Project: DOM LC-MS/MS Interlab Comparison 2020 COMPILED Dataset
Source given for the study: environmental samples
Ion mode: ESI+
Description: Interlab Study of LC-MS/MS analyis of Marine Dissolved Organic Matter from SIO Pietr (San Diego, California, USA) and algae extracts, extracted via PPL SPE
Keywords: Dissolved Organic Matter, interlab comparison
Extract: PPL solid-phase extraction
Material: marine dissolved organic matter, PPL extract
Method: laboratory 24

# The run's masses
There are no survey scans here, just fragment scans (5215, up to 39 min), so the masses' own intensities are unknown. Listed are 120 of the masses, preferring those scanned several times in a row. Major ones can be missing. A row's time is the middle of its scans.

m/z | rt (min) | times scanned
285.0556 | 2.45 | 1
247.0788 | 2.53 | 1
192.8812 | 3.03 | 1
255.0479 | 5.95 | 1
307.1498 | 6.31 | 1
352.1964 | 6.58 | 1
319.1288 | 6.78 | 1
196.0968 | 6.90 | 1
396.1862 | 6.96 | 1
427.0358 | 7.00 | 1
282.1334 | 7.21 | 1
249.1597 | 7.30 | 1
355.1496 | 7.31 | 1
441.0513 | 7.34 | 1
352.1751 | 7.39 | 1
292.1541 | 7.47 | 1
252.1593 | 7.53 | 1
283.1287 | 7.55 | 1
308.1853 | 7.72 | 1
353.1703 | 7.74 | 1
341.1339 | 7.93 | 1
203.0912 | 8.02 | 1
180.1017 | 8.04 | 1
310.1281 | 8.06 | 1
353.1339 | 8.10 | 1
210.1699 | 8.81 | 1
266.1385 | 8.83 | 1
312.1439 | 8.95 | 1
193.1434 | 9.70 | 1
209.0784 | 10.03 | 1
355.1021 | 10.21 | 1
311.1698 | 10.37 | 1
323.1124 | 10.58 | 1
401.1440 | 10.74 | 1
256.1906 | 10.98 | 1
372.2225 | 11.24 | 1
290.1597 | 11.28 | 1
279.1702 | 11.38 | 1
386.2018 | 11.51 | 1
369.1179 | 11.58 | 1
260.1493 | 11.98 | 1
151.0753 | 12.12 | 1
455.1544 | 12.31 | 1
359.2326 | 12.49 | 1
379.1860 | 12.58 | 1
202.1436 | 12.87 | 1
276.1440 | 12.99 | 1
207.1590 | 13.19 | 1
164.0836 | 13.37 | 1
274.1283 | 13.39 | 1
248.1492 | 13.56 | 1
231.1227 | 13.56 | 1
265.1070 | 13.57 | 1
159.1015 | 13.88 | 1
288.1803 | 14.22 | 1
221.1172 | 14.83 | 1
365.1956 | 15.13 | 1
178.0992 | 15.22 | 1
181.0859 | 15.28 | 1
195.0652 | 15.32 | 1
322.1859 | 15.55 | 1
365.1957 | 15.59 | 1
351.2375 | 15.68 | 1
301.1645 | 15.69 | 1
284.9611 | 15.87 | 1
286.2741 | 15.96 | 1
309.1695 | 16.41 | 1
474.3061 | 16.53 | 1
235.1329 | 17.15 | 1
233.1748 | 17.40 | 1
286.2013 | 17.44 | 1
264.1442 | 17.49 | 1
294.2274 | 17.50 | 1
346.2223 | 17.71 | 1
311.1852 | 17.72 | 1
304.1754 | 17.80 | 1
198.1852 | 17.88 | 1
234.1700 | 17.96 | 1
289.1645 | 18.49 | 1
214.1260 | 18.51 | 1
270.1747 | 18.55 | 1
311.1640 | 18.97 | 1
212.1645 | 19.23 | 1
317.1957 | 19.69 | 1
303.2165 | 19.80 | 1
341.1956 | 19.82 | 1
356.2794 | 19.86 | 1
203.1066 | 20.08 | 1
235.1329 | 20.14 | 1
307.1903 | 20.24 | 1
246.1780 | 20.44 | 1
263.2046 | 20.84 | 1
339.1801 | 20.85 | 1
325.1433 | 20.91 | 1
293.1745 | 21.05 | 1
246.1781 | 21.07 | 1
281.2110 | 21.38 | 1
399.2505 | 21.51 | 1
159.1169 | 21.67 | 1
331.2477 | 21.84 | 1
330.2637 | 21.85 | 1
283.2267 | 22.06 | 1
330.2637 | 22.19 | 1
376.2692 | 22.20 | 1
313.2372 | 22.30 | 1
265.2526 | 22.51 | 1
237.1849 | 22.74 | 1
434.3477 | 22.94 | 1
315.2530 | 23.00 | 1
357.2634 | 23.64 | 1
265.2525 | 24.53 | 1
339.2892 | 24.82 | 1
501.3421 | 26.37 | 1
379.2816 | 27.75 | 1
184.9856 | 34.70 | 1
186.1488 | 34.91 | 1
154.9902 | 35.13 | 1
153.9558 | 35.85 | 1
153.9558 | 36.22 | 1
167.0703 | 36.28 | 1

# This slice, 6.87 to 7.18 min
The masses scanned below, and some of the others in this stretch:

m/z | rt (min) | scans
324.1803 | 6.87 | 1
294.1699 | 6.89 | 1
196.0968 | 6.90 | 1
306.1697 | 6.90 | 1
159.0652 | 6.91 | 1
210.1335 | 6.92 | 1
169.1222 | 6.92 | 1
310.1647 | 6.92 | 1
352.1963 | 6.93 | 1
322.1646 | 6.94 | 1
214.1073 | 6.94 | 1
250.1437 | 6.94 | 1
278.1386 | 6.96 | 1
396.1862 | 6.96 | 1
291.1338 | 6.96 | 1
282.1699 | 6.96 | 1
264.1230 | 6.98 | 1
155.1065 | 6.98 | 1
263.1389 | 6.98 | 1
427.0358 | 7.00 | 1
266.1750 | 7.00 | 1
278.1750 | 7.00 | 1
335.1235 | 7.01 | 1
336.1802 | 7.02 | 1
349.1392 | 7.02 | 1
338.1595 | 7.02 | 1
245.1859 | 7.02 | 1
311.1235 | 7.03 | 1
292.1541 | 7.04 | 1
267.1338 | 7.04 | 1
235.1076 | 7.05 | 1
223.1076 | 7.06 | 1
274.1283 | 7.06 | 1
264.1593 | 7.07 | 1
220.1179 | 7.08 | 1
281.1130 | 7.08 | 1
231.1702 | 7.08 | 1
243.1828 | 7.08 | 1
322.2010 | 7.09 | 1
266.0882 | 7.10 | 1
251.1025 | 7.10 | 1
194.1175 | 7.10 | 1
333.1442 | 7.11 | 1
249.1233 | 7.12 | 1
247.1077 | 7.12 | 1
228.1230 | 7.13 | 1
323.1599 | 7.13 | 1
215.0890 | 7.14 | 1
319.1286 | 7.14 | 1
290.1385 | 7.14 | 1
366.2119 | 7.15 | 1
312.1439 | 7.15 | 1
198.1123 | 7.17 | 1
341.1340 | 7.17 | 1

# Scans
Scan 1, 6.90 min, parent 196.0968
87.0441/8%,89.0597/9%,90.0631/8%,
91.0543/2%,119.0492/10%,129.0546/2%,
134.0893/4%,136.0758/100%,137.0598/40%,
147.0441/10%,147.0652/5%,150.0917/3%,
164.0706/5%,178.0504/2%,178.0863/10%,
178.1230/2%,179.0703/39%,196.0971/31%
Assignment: Assigned ions: 179.0703 C10H11O3+, 137.0598 C8H9O2+, 136.0758 C8H10NO+. Tentative: Tyrosine methyl ester (C10H13NO3, [M+H]+), COC(=O)C(N)Cc1ccc(O)cc1, or a close isomer. (Organic acids and derivatives > Carboxylic acids and derivatives)

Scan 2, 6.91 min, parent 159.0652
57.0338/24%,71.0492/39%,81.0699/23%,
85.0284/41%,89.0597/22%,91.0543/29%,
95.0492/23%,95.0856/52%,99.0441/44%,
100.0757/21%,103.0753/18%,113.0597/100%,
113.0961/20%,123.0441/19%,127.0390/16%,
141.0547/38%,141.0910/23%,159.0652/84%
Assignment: Fragments: 113.0597 C6H9O2+, 99.0441 C5H7O2+. The ion is C7H11O4+.

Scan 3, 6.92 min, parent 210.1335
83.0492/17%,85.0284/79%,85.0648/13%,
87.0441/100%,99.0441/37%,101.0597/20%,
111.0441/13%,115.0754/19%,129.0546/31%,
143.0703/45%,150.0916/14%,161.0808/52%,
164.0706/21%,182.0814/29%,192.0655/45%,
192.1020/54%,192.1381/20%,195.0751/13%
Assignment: Fragment formulas: 87.0441 C4H7O2+, 85.0284 C4H5O2+. C8H20NO5+; most likely C8H16O5 as [M+NH4]+. No structure assigned. Likely class: Organooxygen compounds.

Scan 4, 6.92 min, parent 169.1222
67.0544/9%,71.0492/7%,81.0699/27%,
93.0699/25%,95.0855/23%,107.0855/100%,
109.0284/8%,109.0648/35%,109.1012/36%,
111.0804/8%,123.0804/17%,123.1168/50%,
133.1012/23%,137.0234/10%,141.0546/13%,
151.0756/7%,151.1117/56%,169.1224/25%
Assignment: Fragments: 151.1117 C10H15O+, 123.1168 C9H15+, 109.1012 C8H13+, 109.0648 C7H9O+, 107.0855 C8H11+, 81.0699 C6H9+. The ion is C10H17O2+.

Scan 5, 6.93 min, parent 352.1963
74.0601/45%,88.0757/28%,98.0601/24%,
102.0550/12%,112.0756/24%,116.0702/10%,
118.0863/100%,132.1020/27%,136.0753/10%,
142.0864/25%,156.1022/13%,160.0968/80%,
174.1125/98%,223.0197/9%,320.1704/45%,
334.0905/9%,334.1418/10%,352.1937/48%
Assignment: Fragments: 320.1704 C14H26NO7+, 174.1125 C8H16NO3+, 160.0968 C7H14NO3+, 118.0863 C5H12NO2+, 88.0757 C4H10NO+, 74.0601 C3H8NO+. C15H30NO8+; most likely C15H29NO8 as [M+H]+. No structure assigned. Likely class: Organooxygen compounds.

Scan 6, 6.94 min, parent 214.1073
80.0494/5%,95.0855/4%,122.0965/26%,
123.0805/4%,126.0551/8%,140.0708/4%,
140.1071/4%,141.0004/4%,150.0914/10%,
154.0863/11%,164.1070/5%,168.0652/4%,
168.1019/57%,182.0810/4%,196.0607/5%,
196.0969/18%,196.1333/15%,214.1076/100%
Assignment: Fragment formulas: 196.0969 C10H14NO3+, 168.1019 C9H14NO2+, 154.0863 C8H12NO2+, 150.0914 C9H12NO+, 126.0551 C6H8NO2+, 122.0965 C8H12N+. Tentative: kainic acid (C10H15NO4, [M+H]+), C=C(C)C1CNC(C(=O)O)C1CC(=O)O, or a close isomer. (Organic acids and derivatives > Carboxylic acids and derivatives)

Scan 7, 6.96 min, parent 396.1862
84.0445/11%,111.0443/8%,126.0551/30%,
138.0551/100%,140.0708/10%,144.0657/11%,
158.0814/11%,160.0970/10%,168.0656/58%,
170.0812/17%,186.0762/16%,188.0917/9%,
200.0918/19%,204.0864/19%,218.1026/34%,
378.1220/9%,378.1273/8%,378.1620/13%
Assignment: Assigned ions: 168.0656 C8H10NO3+, 138.0551 C7H8NO2+. C16H30NO10+; most likely C16H29NO10 as [M+H]+. No structure assigned. Likely class: Organooxygen compounds.

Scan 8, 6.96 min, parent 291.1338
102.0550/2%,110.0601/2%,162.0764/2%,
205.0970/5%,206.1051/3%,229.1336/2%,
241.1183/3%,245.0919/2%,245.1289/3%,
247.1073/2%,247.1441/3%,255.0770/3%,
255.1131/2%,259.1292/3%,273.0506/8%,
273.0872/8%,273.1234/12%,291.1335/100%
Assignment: Fragment formulas: 273.1234 C15H17N2O3+, 247.1441 C14H19N2O2+, 245.1289 C14H17N2O2+, 241.1183 C11H17N2O4+, 205.0970 C11H13N2O2+, 110.0601 C6H8NO+. The ion is C15H19N2O4+.

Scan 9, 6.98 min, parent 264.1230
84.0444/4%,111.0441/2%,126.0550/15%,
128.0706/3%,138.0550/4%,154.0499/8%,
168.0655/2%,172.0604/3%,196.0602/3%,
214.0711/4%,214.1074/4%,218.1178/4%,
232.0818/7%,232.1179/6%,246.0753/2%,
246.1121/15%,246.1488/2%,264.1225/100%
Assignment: Assigned ions: 246.1121 C14H16NO3+, 214.1074 C10H16NO4+, 154.0499 C7H8NO3+, 138.0550 C7H8NO2+, 126.0550 C6H8NO2+, 84.0444 C4H6NO+. The ion is C14H18NO4+.

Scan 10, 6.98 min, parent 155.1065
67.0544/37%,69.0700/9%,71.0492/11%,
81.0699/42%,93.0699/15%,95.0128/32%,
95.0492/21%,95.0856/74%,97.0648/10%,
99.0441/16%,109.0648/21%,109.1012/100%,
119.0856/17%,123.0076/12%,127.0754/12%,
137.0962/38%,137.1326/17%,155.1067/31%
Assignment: Peaks explained: 109.1012 C8H13+, 95.0856 C7H11+, 81.0699 C6H9+. C9H15O2+; most likely C9H14O2 as [M+H]+. No structure assigned.
Candidates for C9H14O2 [M+H]+, with the chance of each:
- 5-pent-1-enyloxolan-2-one, CCCC=CC1CCC(=O)O1: 0.18
- not listed: 0.82

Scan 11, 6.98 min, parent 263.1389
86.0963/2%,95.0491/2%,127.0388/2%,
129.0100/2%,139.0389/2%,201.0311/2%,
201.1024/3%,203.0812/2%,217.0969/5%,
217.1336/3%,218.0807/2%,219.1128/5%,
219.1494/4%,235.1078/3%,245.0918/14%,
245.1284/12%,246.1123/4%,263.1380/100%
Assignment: Peaks explained: 245.1284 C14H17N2O2+, 219.1128 C12H15N2O2+. Tentative composition C14H19N2O3+.

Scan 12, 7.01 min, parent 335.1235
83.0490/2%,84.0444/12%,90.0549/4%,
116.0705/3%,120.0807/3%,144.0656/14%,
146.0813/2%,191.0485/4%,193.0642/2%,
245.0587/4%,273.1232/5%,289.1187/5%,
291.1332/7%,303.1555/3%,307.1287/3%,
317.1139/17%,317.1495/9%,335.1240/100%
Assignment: Fragments: 317.1139 C16H17N2O5+, 291.1332 C15H19N2O4+, 289.1187 C15H17N2O4+, 273.1232 C15H17N2O3+, 144.0656 C6H10NO3+, 84.0444 C4H6NO+. C16H19N2O6+; most likely C16H18N2O6 as [M+H]+. No structure assigned.

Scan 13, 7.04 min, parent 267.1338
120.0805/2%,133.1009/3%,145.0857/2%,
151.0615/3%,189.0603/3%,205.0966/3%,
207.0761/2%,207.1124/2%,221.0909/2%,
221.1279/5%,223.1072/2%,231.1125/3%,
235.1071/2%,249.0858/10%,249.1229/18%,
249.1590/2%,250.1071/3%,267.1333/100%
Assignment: Fragments: 250.1071 C13H16NO4+, 249.1229 C13H17N2O3+, 231.1125 C13H15N2O2+, 221.1279 C12H17N2O2+, 205.0966 C11H13N2O2+, 133.1009 C10H13+. C13H19N2O4+; most likely C13H18N2O4 as [M+H]+. No structure assigned.
Candidates for C13H18N2O4 [M+H]+, with the chance of each:
- COc1cc(OC)nc(C2CCCCC2C(=O)O)n1: 0.29
- not listed: 0.71

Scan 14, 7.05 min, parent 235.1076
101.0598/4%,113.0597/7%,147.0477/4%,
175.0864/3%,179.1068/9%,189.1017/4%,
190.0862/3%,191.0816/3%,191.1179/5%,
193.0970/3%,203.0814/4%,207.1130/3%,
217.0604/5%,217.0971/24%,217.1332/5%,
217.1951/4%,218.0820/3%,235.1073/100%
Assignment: The ion is C12H15N2O3+.

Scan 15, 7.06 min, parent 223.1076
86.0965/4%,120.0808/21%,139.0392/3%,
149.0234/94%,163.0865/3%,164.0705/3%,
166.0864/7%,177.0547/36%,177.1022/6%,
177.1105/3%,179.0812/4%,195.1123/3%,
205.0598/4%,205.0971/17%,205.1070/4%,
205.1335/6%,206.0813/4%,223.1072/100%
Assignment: Peaks explained: 177.0547 C10H9O3+, 149.0234 C8H5O3+. C11H15N2O3+; most likely C11H14N2O3 as [M+H]+. No structure assigned.

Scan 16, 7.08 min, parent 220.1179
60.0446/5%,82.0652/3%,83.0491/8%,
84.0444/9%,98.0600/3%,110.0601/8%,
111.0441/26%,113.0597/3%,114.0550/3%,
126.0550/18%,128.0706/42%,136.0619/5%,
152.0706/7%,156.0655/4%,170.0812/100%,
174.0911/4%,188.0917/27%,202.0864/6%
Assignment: Fragments: 170.0812 C8H12NO3+, 128.0706 C6H10NO2+. C9H18NO5+; most likely C9H17NO5 as [M+H]+. No structure assigned. Likely class: Organooxygen compounds.

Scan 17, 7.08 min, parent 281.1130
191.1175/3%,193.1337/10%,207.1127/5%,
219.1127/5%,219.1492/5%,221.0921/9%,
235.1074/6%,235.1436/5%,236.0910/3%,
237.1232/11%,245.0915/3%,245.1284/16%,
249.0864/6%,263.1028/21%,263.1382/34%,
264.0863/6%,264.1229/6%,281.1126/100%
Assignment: Tentative composition C13H17N2O5+. This spectrum alone may not be enough to confirm it.

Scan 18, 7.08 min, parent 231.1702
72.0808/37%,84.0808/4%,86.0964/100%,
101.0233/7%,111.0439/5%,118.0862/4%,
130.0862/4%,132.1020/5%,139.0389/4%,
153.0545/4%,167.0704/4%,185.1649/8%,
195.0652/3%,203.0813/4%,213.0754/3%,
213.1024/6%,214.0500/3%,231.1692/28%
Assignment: Assigned ions: 185.1649 C10H21N2O+, 132.1020 C6H14NO2+, 111.0439 C6H7O2+, 101.0233 C4H5O3+, 86.0964 C5H12N+, 72.0808 C4H10N+. Tentatively ValylIsoleucine, CCC(C)C(NC(=O)C(N)C(C)C)C(=O)O or a related isomer (C11H22N2O3, [M+H]+). Likely class: Carboxylic acids and derivatives.

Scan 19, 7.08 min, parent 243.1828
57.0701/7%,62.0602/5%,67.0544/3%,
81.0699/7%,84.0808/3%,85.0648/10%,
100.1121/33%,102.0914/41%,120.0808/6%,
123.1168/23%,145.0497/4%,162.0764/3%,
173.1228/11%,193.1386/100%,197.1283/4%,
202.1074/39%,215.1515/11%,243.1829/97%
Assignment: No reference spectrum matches. No formula scored well. Mass differences fit C2H4 to 215.1515. Fragments with one fitting formula: 123.1168 C9H15+, 102.0914 C5H12NO+, 100.1121 C6H14N+, 81.0699 C6H9+, 57.0701 C4H9+.

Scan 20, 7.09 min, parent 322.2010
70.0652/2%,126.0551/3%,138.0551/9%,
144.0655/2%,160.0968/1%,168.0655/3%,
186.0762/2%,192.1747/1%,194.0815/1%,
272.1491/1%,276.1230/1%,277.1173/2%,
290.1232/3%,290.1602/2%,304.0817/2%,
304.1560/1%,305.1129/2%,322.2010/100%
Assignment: Fragment formulas: 186.0762 C8H12NO4+, 168.0655 C8H10NO3+, 144.0655 C6H10NO3+, 138.0551 C7H8NO2+, 126.0551 C6H8NO2+, 70.0652 C4H8N+. Tentative composition C18H28NO4+.

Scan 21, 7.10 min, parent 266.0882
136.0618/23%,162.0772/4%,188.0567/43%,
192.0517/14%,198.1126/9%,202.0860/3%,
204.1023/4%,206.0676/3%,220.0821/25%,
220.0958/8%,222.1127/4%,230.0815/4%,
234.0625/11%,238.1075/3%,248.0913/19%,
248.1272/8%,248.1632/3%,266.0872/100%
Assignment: Fragments: 234.0625 C9H8N5O3+, 220.0821 C9H10N5O2+, 192.0517 C7H6N5O2+, 188.0567 C8H6N5O+, 162.0772 C7H8N5+, 136.0618 C5H6N5+. C10H12N5O4+; most likely C10H11N5O4 as [M+H]+. No structure assigned. Likely class: Carboxylic acids and derivatives.
Candidates for C10H11N5O4 [M+H]+, with the chance of each:
- COC(=O)CC(Nc1ncnc2nc[nH]c12)C(=O)O (in silico): 0.10
- 2-(7H-purin-6-ylamino)pentanedioic acid, O=C(O)CCC(Nc1ncnc2nc[nH]c12)C(=O)O: 0.04
- not listed: 0.86

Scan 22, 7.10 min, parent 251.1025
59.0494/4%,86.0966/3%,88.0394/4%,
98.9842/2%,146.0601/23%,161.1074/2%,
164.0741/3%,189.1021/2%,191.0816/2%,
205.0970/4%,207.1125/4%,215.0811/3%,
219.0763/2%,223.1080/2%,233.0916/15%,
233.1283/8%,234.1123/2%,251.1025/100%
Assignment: Fragments: 233.0916 C12H13N2O3+, 207.1125 C11H15N2O2+, 205.0970 C11H13N2O2+, 146.0601 C9H8NO+, 88.0394 C3H6NO2+, 59.0494 C3H7O+. The ion is C12H15N2O4+.

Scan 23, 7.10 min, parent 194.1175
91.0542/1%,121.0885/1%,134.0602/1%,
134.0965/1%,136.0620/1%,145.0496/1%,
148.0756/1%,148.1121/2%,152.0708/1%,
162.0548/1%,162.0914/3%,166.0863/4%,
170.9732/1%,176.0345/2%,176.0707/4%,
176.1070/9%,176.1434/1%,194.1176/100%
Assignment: Fragment formulas: 176.1070 C11H14NO+, 166.0863 C9H12NO2+, 162.0914 C10H12NO+, 148.1121 C10H14N+. C11H16NO2+; most likely C11H15NO2 as [M+H]+. No structure assigned.

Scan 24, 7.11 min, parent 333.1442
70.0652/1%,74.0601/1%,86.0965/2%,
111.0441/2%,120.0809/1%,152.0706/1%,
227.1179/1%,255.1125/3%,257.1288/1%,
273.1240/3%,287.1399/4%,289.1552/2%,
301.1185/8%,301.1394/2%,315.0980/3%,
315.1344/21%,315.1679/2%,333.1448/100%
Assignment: Fragments: 315.1344 C17H19N2O4+, 301.1185 C16H17N2O4+, 287.1399 C16H19N2O3+. C17H21N2O5+; most likely C17H20N2O5 as [M+H]+. No structure assigned.

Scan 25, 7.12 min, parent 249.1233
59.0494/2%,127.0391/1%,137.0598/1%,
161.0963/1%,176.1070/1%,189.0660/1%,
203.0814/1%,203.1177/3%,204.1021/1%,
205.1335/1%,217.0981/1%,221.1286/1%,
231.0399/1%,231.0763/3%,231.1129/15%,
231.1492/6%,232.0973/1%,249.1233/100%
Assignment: Comes out with scan 13, and together they fit one molecule, C13H18N2O4, as [M+H]+ there and [M+H-H2O]+ here. That would make the ion C13H17N2O3+.

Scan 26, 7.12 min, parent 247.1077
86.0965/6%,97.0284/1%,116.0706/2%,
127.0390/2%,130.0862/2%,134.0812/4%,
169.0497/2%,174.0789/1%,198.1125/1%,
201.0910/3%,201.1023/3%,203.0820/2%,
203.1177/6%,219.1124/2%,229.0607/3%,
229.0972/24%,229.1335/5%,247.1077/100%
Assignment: Fragments: 229.0972 C13H13N2O2+, 203.1177 C12H15N2O+, 201.1023 C12H13N2O+. The ion is C13H15N2O3+.

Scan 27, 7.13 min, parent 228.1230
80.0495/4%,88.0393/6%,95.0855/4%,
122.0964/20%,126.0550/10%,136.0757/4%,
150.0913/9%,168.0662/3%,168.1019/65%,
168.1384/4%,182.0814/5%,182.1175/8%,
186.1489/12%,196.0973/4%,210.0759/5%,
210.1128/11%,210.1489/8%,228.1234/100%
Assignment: Assigned ions: 210.1128 C11H16NO3+, 168.1019 C9H14NO2+, 126.0550 C6H8NO2+, 122.0964 C8H12N+. The ion is C11H18NO4+. Likely class: Carboxylic acids and derivatives.

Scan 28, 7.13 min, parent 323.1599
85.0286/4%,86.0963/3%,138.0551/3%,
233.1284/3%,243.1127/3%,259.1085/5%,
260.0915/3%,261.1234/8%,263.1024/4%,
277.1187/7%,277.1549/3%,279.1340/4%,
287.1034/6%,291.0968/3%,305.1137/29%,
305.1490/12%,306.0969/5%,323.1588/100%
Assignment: Tentative composition C16H23N2O5+. This spectrum alone may not be enough to confirm it.
Candidates for C16H22N2O5 [M+H]+, with the chance of each:
- COC(=O)CCC(NC(=O)C(N)Cc1ccccc1)C(=O)OC: 0.32
- not listed: 0.68

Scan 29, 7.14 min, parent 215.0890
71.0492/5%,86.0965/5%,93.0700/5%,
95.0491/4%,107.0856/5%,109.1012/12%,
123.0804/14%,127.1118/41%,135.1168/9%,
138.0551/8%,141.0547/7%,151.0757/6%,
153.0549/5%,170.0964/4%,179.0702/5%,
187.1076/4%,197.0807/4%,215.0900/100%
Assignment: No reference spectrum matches. No formula scored well. Fragments with one fitting formula: 141.0547 C7H9O3+, 138.0551 C7H8NO2+, 71.0492 C4H7O+.

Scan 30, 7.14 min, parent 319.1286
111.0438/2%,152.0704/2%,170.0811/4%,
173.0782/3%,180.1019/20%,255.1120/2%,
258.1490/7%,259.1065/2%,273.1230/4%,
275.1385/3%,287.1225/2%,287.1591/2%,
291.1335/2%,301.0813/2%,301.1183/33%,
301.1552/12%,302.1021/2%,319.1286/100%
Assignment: Assigned ions: 301.1183 C16H17N2O4+, 180.1019 C10H14NO2+, 170.0811 C8H12NO3+. The ion is C16H19N2O5+.

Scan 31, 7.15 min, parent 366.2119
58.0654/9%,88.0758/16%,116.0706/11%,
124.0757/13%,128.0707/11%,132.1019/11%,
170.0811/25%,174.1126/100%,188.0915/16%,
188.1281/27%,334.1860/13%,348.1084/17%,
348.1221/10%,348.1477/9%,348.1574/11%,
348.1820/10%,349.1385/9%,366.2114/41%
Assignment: Fragment formulas: 188.1281 C9H18NO3+, 174.1126 C8H16NO3+, 170.0811 C8H12NO3+. C16H32NO8+; most likely C16H31NO8 as [M+H]+. No structure assigned.

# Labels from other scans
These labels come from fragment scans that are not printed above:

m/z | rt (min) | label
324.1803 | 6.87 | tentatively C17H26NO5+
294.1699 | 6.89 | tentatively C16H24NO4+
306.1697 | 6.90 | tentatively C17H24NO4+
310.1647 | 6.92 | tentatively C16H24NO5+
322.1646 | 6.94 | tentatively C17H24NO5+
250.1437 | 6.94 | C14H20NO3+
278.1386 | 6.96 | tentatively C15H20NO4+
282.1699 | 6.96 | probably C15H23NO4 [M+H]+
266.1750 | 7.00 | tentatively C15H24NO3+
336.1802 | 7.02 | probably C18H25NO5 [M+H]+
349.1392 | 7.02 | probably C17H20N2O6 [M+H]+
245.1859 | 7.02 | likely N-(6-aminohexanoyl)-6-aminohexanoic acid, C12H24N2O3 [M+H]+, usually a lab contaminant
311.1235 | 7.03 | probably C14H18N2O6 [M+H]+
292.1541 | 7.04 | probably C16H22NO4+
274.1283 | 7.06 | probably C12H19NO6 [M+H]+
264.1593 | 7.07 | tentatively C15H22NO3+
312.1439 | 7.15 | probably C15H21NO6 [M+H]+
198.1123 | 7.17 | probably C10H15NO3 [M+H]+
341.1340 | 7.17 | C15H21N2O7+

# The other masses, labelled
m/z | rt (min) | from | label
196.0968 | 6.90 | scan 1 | tentatively Tyrosine methyl ester or an isomer, C10H13NO3 [M+H]+
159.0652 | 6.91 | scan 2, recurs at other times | C7H11O4+ (perhaps background, or a peak's tail)
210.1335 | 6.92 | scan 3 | probably C8H16O5 [M+NH4]+
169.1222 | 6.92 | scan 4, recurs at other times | C10H17O2+ (perhaps background, or a peak's tail)
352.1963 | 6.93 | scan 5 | probably C15H29NO8 [M+H]+
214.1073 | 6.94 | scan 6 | tentatively kainic acid or an isomer, C10H15NO4 [M+H]+
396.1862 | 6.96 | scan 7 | probably C16H29NO10 [M+H]+
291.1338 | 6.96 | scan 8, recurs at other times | C15H19N2O4+ (perhaps background, or a peak's tail)
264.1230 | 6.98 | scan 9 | C14H18NO4+
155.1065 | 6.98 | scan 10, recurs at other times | probably C9H14O2 [M+H]+ (perhaps background, or a peak's tail)
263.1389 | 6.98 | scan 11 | tentatively C14H19N2O3+
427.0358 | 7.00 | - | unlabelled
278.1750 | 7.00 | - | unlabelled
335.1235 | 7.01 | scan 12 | probably C16H18N2O6 [M+H]+
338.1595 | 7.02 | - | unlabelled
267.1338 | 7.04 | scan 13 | probably C13H18N2O4 [M+H]+
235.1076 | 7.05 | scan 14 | C12H15N2O3+
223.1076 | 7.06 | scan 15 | probably C11H14N2O3 [M+H]+
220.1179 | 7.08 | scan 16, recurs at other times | probably C9H17NO5 [M+H]+ (perhaps background, or a peak's tail)
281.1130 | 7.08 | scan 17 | tentatively C13H17N2O5+
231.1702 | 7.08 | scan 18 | tentatively ValylIsoleucine or an isomer, C11H22N2O3 [M+H]+
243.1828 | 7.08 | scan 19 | unlabelled
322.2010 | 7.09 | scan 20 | tentatively C18H28NO4+
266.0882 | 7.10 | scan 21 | probably C10H11N5O4 [M+H]+
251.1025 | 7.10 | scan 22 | C12H15N2O4+
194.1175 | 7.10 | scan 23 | probably C11H15NO2 [M+H]+
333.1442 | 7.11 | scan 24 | probably C17H20N2O5 [M+H]+
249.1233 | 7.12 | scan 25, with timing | probably [M+H-H2O]+ of the molecule that gives 267.1338 (C13H18N2O4)
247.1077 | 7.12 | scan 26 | C13H15N2O3+
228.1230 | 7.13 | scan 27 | C11H18NO4+
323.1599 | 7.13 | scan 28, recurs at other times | tentatively C16H23N2O5+ (perhaps background, or a peak's tail)
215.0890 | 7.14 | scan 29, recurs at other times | unlabelled (perhaps background, or a peak's tail)
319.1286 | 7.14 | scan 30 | C16H19N2O5+
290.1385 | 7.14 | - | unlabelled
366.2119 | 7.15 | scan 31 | probably C16H31NO8 [M+H]+

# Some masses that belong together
- At 7.04 min, 2 masses probably come from one molecule, C13H18N2O4: 267.1338 [M+H]+ and 249.1233 [M+H-H2O]+.